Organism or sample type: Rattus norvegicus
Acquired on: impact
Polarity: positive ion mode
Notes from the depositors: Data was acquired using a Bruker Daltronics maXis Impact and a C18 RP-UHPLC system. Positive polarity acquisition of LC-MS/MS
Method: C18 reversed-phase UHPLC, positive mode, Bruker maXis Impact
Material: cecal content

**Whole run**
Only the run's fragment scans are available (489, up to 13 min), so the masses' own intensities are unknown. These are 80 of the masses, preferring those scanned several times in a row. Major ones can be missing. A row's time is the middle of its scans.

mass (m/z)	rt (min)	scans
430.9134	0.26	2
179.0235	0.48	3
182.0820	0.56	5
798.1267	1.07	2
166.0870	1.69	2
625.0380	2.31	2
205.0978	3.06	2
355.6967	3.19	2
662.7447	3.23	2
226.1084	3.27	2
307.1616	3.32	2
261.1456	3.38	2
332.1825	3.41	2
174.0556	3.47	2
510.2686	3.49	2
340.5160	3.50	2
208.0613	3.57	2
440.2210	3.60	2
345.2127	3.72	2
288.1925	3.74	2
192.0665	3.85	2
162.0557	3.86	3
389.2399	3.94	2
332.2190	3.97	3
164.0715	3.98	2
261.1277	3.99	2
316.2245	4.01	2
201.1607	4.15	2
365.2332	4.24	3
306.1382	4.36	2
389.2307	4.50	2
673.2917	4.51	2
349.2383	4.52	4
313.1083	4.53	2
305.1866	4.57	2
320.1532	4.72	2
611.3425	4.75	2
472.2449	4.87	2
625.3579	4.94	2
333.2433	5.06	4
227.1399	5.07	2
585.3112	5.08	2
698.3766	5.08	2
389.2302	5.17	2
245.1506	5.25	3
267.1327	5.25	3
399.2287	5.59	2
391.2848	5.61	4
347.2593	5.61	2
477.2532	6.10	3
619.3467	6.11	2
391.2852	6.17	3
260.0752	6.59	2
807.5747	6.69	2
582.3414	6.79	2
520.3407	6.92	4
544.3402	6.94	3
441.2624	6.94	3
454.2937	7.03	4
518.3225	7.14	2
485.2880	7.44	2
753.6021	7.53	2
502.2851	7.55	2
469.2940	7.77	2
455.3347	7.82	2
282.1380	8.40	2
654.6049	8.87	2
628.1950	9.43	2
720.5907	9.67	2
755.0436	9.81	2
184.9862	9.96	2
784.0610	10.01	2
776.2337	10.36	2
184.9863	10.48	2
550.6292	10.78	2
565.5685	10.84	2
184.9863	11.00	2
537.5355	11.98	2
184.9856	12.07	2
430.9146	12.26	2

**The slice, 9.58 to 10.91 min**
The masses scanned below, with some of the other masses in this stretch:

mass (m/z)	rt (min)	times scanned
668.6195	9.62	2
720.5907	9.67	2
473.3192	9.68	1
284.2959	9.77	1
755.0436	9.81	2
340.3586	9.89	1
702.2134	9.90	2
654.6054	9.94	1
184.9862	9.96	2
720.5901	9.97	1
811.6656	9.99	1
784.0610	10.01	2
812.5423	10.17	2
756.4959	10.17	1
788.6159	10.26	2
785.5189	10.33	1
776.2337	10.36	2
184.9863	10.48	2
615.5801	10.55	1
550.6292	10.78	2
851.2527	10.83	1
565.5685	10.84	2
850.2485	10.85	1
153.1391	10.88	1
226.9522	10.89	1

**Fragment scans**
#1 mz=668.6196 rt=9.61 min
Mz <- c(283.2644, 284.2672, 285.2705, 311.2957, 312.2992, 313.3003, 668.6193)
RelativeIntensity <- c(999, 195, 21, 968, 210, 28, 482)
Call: Ion formula probably C41H82NO5+.
Peaks:
283.2644 C18H35O2+
311.2957 C20H39O2+
668.6193 C41H82NO5+ (precursor)

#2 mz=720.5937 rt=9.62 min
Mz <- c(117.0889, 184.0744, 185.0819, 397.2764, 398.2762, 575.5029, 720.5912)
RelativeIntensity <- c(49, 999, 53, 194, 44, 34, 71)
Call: [M+H]+ of PC O-32:0, C40H82NO7P (rule-based lipid annotation). Sum composition; the individual chains are not resolved.
Peaks:
184.0744 C5H15NO4P+
185.0819 C9H13O4+
720.5912 C40H83NO7P+ (precursor)

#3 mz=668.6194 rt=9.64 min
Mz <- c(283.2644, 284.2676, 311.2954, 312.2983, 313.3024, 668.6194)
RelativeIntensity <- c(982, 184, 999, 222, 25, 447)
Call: Ion formula probably C41H82NO5+.
Peaks:
283.2644 C18H35O2+
311.2954 C20H39O2+
668.6194 C41H82NO5+ (precursor)

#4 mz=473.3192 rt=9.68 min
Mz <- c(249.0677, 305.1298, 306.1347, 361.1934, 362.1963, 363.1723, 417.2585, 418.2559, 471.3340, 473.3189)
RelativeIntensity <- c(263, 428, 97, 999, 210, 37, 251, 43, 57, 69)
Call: C29H46O3P+; most likely C29H45O3P as [M+H]+. No structure assigned. (p = 0.94). Likely class: Benzene and substituted derivatives.
Peaks:
249.0677 C13H14O3P+
305.1298 C17H22O3P+
361.1934 C21H30O3P+
473.3189 C29H46O3P+ (precursor)
Ranked candidates for C29H45O3P [M+H]+:
CC(C)(C)c1ccc(OP(C)(=O)Oc2ccc(C(C)(C)C)cc2C(C)(C)C)c(C(C)(C)C)c1 0.25
bis(2,4-ditert-butylphenyl) methyl phosphite, COP(Oc1ccc(C(C)(C)C)cc1C(C)(C)C)Oc1ccc(C(C)(C)C)cc1C(C)(C)C 0.14
Cc1cc(C(C)(C)C)c(OP(O)Oc2ccc(C(C)(C)C)cc2C(C)(C)C)c(C(C)(C)C)c1 0.11
none of these 0.50

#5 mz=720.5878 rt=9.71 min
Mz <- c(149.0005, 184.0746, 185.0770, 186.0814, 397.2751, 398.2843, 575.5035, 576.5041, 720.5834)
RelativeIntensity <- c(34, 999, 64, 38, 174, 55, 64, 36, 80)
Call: Lipid: PC O-32:0 (C40H82NO7P, [M+H]+). Only the total of carbons and double bonds is known.
Peaks:
184.0746 C5H15NO4P+
575.5035 C37H67O4+
720.5834 C40H83NO7P+ (precursor)

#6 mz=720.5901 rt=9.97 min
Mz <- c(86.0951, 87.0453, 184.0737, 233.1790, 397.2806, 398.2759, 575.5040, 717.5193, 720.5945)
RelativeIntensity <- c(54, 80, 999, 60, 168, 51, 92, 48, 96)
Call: Lipid: PC O-32:0 (C40H82NO7P, [M+H]+).
Peaks:
184.0737 C5H15NO4P+
575.5040 C37H67O4+
720.5945 C40H83NO7P+ (precursor)

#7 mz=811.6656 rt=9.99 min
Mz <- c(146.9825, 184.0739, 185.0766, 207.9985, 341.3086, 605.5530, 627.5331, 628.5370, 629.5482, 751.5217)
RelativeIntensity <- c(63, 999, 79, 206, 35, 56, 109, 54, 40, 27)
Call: Tentatively the lipid SM 42:3;O2 (C47H91N2O6P, [M+H]+). (p = 0.59).
Peaks:
184.0739 C5H15NO4P+

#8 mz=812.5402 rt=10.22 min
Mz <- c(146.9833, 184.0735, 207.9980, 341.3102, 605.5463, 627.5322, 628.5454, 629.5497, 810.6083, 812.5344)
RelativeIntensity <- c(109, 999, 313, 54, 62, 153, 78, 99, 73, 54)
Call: Probably PS 38:4, C44H78NO10P, as [M+H]+. (p = 0.88).
Peaks:
184.0735 C5H15NO4P+
628.5454 C37H75NO4P+
629.5497 C41H73O4+

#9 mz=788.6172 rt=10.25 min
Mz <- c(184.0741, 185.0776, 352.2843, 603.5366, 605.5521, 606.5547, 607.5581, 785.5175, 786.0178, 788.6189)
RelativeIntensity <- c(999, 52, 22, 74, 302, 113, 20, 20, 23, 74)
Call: Lipid: PC 36:1 (C44H86NO8P, [M+H]+). Sum composition; the individual chains are not resolved.
Peaks:
184.0741 C5H15NO4P+
603.5366 C39H71O4+
605.5521 C39H73O4+
788.6189 C44H87NO8P+ (precursor)

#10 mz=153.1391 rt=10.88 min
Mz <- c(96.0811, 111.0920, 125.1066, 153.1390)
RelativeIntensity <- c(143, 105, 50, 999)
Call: Ion formula C9H17N2+; adduct and structure open. (p = 1.00). Likely class: Azepanes.
Peaks:
96.0811 C6H10N+ (loss of C3H7N)
111.0920 C6H11N2+ (loss of C3H6)
125.1066 C7H13N2+ (loss of C2H4)
153.1390 C9H17N2+ (precursor)

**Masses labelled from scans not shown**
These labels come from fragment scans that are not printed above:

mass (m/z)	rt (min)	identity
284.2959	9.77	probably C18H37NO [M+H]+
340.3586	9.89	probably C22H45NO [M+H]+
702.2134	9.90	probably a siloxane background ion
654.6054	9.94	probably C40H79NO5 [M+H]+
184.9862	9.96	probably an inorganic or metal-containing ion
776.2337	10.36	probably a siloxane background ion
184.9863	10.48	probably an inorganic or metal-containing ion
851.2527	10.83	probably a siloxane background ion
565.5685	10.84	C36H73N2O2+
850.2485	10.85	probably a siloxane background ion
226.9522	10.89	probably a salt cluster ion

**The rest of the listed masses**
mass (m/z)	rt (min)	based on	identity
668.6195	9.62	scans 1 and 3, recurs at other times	tentatively C41H82NO5+ (perhaps background, or a peak's tail)
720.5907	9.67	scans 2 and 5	PC O-32:0, C40H82NO7P [M+H]+
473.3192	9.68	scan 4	probably C29H45O3P [M+H]+
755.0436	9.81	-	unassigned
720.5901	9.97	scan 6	PC O-32:0, C40H82NO7P [M+H]+
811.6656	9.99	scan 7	tentatively SM 42:3;O2, C47H91N2O6P [M+H]+
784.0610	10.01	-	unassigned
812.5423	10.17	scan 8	likely PS 38:4, C44H78NO10P [M+H]+
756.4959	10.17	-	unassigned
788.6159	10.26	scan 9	PC 36:1, C44H86NO8P [M+H]+
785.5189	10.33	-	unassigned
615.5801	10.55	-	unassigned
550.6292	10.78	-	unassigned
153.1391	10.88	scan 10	C9H17N2+